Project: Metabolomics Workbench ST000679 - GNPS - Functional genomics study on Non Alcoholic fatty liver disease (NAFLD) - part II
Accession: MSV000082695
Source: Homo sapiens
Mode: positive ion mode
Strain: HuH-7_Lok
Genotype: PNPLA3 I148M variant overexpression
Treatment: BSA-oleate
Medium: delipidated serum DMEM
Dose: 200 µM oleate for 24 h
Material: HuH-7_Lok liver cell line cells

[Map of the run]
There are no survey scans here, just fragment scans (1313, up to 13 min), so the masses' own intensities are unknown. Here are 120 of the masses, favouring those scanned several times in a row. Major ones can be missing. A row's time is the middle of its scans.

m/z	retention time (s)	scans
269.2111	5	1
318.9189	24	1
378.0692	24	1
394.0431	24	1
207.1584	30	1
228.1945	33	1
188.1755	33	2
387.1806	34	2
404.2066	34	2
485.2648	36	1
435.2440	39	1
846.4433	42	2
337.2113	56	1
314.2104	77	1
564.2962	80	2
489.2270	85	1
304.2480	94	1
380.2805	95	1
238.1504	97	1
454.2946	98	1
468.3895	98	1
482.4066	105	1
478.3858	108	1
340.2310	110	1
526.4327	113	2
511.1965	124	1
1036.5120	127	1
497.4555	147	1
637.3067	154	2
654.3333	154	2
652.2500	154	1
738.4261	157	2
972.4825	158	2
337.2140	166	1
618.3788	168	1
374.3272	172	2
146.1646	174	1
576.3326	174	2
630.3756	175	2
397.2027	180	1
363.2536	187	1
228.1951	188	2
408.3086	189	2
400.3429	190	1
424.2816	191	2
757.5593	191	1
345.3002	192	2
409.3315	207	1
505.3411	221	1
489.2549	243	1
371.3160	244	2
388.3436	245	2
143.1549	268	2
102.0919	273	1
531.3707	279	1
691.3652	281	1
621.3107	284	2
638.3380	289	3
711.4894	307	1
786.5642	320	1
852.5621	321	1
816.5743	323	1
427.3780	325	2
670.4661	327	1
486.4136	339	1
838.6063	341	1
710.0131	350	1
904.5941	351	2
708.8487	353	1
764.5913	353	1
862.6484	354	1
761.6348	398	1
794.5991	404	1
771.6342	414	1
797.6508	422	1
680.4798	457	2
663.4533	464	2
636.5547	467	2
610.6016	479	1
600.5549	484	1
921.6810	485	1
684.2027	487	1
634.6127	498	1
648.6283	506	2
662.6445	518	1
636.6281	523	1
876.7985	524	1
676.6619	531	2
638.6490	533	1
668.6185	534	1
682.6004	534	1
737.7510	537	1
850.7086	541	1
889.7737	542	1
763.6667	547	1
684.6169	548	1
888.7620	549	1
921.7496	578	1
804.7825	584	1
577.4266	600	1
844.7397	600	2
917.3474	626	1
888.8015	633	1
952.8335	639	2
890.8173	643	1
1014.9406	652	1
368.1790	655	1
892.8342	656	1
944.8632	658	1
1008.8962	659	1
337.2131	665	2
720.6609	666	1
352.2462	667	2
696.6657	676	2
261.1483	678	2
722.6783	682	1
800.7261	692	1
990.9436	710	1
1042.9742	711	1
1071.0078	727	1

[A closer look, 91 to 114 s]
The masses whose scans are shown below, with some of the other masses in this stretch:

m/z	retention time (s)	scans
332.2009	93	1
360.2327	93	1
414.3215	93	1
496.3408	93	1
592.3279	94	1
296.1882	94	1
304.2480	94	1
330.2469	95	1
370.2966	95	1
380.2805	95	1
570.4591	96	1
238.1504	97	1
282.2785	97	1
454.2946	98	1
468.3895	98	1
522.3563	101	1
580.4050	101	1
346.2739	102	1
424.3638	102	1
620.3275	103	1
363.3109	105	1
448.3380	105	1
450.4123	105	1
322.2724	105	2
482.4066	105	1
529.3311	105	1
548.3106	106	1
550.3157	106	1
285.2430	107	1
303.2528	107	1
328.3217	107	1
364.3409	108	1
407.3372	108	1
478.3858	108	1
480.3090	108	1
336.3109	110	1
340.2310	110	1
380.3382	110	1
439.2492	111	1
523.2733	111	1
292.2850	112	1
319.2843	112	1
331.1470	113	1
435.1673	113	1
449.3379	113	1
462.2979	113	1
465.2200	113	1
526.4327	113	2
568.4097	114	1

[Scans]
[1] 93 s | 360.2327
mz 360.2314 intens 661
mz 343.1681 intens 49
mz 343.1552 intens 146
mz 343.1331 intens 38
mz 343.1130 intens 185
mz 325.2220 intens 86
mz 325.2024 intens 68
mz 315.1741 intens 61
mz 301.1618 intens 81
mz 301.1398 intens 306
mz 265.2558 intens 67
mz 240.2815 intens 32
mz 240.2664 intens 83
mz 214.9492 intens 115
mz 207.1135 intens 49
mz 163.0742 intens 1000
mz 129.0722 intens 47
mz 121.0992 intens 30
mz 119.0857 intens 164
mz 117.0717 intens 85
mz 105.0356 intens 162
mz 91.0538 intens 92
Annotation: Low-mass fragments fit 119.0857 C9H11+, 91.0538 C7H7+.

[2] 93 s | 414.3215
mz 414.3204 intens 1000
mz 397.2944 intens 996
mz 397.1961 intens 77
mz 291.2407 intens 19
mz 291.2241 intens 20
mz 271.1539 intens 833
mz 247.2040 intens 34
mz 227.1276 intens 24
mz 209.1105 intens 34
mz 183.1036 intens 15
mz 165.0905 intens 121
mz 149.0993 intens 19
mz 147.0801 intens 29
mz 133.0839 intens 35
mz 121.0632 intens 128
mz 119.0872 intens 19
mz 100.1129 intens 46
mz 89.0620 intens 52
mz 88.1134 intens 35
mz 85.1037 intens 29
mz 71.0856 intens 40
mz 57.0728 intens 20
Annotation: [M+NH4]+ of C23H40O5; a weak lead is CCCCCCC(C)(C)c1ccc(OCCOCCOCCOCCO)cc1 or something close to it. A better scan would help confirm this.
Peak assignments: m/z 165.0905 C10H13O2+; m/z 271.1539 C14H23O5+; m/z 397.2944 C23H41O5+ (NH3 lost); m/z 414.3204 C23H44NO5+ (precursor)
Chance of each structure for C23H40O5 [M+NH4]+: CCCCCCC(C)(C)c1ccc(OCCOCCOCCOCCO)cc1 38%; nonoxynol 4, CCCCCCCCCc1ccc(OCCOCCOCCOCCO)cc1 12%; CCCCCC(C)(CC)c1ccc(OCCOCCOCCOCCO)cc1 3%; not listed 47%

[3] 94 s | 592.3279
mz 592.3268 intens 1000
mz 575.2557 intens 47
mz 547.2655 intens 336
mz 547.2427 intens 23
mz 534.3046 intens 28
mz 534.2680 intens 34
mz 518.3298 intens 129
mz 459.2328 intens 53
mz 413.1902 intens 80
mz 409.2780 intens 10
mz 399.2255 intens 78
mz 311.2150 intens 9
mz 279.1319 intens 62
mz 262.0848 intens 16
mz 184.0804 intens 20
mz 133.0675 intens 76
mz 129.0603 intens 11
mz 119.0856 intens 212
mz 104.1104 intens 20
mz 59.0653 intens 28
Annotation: Losses from the precursor: C2H2O3 to 518.3298. Low-mass fragments fit 119.0856 C9H11+.

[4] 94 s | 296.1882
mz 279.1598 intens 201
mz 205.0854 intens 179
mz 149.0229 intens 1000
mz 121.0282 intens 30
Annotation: Likely Dibutyl phthalate, CCCCOC(=O)c1ccccc1C(=O)OCCCC or a close isomer (C16H22O4, [M+NH4]+). Likely class: Benzene and substituted derivatives.
Peak assignments: m/z 149.0229 C8H5O3+; m/z 279.1598 C16H23O4+ (NH3 lost)
Chance of each structure for C16H22O4 [M+NH4]+: Dibutyl phthalate, CCCCOC(=O)c1ccccc1C(=O)OCCCC 45%; Diisobutyl phthalate, CC(C)COC(=O)c1ccccc1C(=O)OCC(C)C 3%; not listed 52%

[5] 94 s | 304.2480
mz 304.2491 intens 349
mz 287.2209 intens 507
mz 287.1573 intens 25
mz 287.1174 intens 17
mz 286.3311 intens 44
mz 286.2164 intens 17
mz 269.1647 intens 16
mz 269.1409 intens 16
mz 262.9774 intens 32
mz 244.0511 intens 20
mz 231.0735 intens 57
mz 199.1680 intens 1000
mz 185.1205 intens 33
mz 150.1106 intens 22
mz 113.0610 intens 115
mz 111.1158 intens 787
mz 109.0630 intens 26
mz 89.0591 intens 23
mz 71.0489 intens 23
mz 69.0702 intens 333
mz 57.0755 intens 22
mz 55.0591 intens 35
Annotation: [M+NH4]+ of C16H30O4, probably 2,2,4-Trimethyl-1,3-pentadienol diisobutyrate, CC(C)C(=O)OCC(C)(C)C(OC(=O)C(C)C)C(C)C. Likely class: Carboxylic acids and derivatives.
Peak assignments: m/z 69.0702 C5H9+; m/z 111.1158 C8H15+; m/z 199.1680 C12H23O2+; m/z 287.2209 C16H31O4+ (NH3 lost); m/z 304.2491 C16H34NO4+ (precursor)
Chance of each structure for C16H30O4 [M+NH4]+: 2,2,4-Trimethyl-1,3-pentadienol diisobutyrate, CC(C)C(=O)OCC(C)(C)C(OC(=O)C(C)C)C(C)C 88%; not listed 12%

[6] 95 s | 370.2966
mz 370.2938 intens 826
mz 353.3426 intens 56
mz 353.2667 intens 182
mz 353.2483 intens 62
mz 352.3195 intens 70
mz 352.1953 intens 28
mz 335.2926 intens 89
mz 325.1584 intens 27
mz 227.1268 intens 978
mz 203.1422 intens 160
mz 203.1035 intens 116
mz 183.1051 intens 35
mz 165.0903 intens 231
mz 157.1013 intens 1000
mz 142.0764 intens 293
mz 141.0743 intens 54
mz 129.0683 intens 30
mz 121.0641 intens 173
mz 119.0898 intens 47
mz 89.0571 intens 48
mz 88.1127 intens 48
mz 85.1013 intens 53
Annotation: Likely formula C21H36O4 ([M+NH4]+, ion C21H40NO4+).
Peak assignments: m/z 85.1013 C6H13+; m/z 121.0641 C8H9O+; m/z 142.0764 C11H10+•; m/z 157.1013 C12H13+; m/z 165.0903 C10H13O2+; m/z 203.1422 C14H19O+; m/z 227.1268 C12H19O4+; m/z 353.2667 C21H37O4+ (NH3 lost); m/z 370.2938 C21H40NO4+ (precursor)
Chance of each structure for C21H36O4 [M+NH4]+: CCCCCCC(C)(C)c1ccc(OCCOCCOCCO)cc1 38%; not listed 62%

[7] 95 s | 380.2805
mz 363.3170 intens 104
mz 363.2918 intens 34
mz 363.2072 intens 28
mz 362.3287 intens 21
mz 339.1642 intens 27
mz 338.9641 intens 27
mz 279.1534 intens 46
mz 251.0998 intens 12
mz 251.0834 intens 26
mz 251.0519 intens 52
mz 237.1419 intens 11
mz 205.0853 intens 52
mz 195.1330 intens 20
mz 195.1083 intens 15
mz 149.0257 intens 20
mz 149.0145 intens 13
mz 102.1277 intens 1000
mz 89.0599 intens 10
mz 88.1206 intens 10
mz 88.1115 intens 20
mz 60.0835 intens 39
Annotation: Candidate ion formulas, none certain: C22H38NO4+ 0.27. Low-mass fragments fit 102.1277 C6H16N+.

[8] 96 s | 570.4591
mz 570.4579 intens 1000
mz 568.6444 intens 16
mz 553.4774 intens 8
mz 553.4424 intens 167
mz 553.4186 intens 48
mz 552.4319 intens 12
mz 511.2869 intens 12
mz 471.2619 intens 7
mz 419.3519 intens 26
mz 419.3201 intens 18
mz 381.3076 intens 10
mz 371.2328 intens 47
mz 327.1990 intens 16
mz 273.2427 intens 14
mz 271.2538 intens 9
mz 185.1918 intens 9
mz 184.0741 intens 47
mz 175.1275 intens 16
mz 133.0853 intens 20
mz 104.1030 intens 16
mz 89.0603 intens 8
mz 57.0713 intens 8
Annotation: Composition C29H64NO9+; not identified further. A better scan would help confirm this.

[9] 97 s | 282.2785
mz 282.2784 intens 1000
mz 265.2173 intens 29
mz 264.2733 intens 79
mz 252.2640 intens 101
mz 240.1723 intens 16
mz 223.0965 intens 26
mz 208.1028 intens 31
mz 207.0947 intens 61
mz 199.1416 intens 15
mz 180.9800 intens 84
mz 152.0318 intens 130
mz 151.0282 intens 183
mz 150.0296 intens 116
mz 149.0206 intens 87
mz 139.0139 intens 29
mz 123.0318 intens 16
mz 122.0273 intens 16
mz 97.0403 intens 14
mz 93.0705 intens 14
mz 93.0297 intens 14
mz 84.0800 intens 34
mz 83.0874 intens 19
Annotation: Tentative composition C18H36NO+. Possibly formed in the source.

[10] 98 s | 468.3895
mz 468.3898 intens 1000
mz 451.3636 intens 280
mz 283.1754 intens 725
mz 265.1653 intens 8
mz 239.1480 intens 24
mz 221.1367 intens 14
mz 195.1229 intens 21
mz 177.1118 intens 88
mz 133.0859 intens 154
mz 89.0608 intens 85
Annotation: Likely formula C24H50O7 ([M+NH4]+, ion C24H54NO7+). Likely class: Organooxygen compounds.
Peak assignments: m/z 283.1754 C12H27O7+; m/z 451.3636 C24H51O7+ (NH3 lost); m/z 468.3898 C24H54NO7+ (precursor)
Chance of each structure for C24H50O7 [M+NH4]+: Hexaethylene glycol monododecyl ether, CCCCCCCCCCCCOCCOCCOCCOCCOCCOCCO 45%; CCCCCCCCCCC(C)OCCOCCOCCOCCOCCOCCO (in silico) 4%; CCCCCCCC(CCCC)OCCOCCOCCOCCOCCOCCO 3%; not listed 48%

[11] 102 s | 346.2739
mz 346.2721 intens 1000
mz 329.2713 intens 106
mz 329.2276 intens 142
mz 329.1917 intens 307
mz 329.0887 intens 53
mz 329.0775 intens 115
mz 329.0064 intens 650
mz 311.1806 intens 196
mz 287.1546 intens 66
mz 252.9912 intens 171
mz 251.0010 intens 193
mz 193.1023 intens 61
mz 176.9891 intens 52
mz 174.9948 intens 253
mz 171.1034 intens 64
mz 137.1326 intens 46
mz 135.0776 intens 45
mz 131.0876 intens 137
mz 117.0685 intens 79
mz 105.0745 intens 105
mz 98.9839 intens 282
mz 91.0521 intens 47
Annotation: Tentative composition C22H36NO2+. Much of the strong signal is not assigned to this ion.

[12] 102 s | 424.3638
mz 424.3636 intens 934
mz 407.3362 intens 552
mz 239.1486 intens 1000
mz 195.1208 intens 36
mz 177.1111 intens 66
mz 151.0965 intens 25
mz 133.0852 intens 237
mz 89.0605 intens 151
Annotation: Likely Laureth-5, CCCCCCCCCCCCOCCOCCOCCOCCOCCO or a close isomer (C22H46O6, [M+NH4]+). Likely class: Organooxygen compounds.
Peak assignments: m/z 239.1486 C10H23O6+; m/z 407.3362 C22H47O6+ (NH3 lost); m/z 424.3636 C22H50NO6+ (precursor)

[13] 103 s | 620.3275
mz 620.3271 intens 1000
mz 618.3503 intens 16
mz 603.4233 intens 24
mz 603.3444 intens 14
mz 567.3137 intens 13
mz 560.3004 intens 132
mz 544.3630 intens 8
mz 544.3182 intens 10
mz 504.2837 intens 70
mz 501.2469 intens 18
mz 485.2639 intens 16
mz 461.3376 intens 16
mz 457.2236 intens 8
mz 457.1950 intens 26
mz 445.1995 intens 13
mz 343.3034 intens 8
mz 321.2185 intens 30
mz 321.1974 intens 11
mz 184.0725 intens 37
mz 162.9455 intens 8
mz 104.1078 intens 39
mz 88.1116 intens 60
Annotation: Low-mass fragments fit 104.1078 C5H14NO+, 88.1116 C5H14N+. Possible markers: 104.1078 (choline).

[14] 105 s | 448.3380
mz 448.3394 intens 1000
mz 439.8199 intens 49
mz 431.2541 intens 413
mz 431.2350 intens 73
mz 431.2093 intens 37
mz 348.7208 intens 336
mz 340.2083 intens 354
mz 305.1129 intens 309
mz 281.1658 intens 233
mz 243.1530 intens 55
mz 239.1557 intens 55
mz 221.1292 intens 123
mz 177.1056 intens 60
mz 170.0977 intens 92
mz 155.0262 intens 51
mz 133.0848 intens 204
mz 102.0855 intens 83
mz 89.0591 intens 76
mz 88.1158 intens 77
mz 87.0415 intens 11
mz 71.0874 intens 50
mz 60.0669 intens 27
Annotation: Low-mass fragments fit 170.0977 C12H12N+, 89.0591 C4H9O2+. Possible markers: 89.0591 (polyethylene glycol unit).

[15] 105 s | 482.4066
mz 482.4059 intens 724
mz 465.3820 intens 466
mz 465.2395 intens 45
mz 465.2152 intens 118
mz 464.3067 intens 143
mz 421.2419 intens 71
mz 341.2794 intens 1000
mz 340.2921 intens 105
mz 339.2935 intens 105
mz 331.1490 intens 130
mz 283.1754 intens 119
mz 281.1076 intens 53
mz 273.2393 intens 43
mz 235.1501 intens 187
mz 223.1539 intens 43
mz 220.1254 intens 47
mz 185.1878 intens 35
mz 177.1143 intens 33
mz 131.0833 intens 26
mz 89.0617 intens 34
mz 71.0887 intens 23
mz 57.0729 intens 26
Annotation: Tentative composition C25H56NO7+. The call may need more than this one scan.

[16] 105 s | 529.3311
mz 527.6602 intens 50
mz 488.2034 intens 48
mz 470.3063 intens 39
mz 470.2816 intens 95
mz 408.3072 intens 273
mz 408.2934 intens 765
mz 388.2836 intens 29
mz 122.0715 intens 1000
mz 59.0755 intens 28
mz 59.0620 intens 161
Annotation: Candidate ion formulas, none certain: C27H49N2O6S+ 0.10.

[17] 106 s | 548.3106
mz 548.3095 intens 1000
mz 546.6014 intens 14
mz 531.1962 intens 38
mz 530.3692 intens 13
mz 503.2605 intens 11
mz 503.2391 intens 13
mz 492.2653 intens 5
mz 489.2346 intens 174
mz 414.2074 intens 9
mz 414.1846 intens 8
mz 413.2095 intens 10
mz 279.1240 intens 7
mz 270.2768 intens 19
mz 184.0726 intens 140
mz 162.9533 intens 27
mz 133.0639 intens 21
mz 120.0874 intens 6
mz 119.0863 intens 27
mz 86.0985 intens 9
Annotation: Losses from the precursor: C3H9N to 489.2346. Low-mass fragments fit 119.0863 C9H11+.

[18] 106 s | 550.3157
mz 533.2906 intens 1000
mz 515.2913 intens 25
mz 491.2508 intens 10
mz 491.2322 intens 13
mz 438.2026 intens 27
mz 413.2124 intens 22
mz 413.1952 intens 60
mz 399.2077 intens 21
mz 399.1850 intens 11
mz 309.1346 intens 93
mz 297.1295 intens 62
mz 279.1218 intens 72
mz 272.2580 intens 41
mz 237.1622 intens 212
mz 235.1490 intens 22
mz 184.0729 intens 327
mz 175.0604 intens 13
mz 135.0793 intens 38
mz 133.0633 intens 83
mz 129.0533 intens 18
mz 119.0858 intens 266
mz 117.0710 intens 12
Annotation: Losses from the precursor: NH3 to 533.2906. Low-mass fragments fit 119.0858 C9H11+.

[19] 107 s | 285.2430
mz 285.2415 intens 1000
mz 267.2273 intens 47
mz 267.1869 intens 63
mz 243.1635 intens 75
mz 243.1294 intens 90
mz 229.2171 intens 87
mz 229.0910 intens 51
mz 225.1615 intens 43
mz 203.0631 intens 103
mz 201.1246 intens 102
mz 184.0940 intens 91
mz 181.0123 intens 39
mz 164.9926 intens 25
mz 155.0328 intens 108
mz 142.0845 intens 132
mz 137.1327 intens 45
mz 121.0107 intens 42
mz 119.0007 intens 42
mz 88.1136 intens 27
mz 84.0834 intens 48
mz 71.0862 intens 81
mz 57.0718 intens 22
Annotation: Tentative composition C17H33O3+.

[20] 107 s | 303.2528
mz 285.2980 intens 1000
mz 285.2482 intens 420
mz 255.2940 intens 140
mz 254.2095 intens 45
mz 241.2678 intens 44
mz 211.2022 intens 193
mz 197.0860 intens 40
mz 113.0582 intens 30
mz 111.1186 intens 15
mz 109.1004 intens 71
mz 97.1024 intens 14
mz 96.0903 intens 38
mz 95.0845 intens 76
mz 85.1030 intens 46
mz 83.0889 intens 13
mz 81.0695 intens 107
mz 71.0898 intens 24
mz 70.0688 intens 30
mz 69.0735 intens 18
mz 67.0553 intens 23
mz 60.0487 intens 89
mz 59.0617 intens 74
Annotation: Composition C17H35O4+; not identified further. A better scan would help confirm this.

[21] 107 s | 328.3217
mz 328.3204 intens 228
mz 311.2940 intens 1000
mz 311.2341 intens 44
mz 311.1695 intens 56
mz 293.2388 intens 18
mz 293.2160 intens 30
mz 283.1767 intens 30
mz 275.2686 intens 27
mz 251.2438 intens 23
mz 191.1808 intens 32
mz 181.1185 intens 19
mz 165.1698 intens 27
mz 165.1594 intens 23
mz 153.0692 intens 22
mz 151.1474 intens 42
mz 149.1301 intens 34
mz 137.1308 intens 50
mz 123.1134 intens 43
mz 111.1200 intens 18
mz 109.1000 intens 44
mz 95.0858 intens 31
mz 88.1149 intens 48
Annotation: Tentative composition C20H42NO2+. Another ion of the same compound would help confirm this.
Peak assignments: m/z 109.1000 C8H13+; m/z 151.1474 C11H19+; m/z 311.2940 C20H39O2+ (NH3 lost); m/z 328.3204 C20H42NO2+ (precursor)

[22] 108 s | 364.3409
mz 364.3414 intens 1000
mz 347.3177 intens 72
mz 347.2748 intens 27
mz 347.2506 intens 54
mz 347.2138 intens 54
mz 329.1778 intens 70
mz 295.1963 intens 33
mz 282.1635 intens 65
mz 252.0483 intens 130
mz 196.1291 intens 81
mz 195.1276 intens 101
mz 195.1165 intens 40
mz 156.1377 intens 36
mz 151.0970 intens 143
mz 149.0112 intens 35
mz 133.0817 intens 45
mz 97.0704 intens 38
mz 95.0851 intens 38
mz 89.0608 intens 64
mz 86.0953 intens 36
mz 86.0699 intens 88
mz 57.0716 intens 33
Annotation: Low-mass fragments fit 95.0851 C7H11+, 89.0608 C4H9O2+, 86.0953 C5H12N+. Possible markers: 89.0608 (polyethylene glycol unit), 86.0953 (leucine or isoleucine immonium).

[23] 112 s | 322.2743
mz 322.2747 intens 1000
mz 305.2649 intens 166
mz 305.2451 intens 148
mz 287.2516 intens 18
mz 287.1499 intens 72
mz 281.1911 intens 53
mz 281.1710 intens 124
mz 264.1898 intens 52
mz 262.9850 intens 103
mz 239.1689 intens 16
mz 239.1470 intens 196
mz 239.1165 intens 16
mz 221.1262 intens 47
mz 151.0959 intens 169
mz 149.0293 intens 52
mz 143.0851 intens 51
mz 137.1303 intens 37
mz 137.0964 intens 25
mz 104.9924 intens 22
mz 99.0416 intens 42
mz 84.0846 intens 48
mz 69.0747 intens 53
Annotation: Tentative composition C20H36NO2+.

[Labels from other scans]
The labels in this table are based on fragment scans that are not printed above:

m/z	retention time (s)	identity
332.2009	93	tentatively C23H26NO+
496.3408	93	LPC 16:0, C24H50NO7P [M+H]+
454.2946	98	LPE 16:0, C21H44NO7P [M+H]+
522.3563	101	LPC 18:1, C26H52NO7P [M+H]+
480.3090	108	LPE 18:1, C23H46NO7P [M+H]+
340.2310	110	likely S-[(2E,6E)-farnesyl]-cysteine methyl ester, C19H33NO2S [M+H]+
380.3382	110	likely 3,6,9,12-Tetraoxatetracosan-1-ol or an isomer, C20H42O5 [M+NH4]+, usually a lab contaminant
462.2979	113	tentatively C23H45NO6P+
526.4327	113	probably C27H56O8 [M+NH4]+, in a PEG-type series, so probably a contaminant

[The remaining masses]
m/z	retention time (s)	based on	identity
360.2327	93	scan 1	unlabelled
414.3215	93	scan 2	tentatively CCCCCCC(C)(C)c1ccc(OCCOCCOCCOCCO)cc1 or an isomer, C23H40O5 [M+NH4]+, usually a lab contaminant
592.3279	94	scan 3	unlabelled
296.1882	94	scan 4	likely Dibutyl phthalate or an isomer, C16H22O4 [M+NH4]+, usually a lab contaminant
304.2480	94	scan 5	likely 2,2,4-Trimethyl-1,3-pentadienol diisobutyrate, C16H30O4 [M+NH4]+, usually a lab contaminant
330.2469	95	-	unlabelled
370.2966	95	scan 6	probably C21H36O4 [M+NH4]+, in a PEG-type series, so probably a contaminant
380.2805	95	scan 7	unlabelled
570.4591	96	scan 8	probably C29H64NO9+, in a PEG-type series, so probably a contaminant
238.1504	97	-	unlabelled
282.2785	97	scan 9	tentatively C18H36NO+
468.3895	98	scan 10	probably C24H50O7 [M+NH4]+, in a PEG-type series, so probably a contaminant
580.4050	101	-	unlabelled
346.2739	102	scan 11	tentatively C22H36NO2+ (the spectrum may be mixed)
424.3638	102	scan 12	likely Laureth-5 or an isomer, C22H46O6 [M+NH4]+, usually a lab contaminant
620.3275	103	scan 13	unlabelled
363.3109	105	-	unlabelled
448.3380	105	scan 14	unlabelled
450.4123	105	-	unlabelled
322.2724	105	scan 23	tentatively C20H36NO2+
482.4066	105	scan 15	tentatively C25H56NO7+, in a PEG-type series, so probably a contaminant
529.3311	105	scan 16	unlabelled
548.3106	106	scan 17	unlabelled
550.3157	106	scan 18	unlabelled
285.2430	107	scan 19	tentatively C17H33O3+
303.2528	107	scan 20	probably C17H35O4+
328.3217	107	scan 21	tentatively C20H42NO2+
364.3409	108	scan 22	unlabelled
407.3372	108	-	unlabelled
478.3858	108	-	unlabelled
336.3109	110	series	probably a PEG-type polymer or detergent, one of a series with steps of C2H4O
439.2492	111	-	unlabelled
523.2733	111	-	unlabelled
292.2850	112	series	probably a PEG-type polymer or detergent, one of a series with steps of C2H4O
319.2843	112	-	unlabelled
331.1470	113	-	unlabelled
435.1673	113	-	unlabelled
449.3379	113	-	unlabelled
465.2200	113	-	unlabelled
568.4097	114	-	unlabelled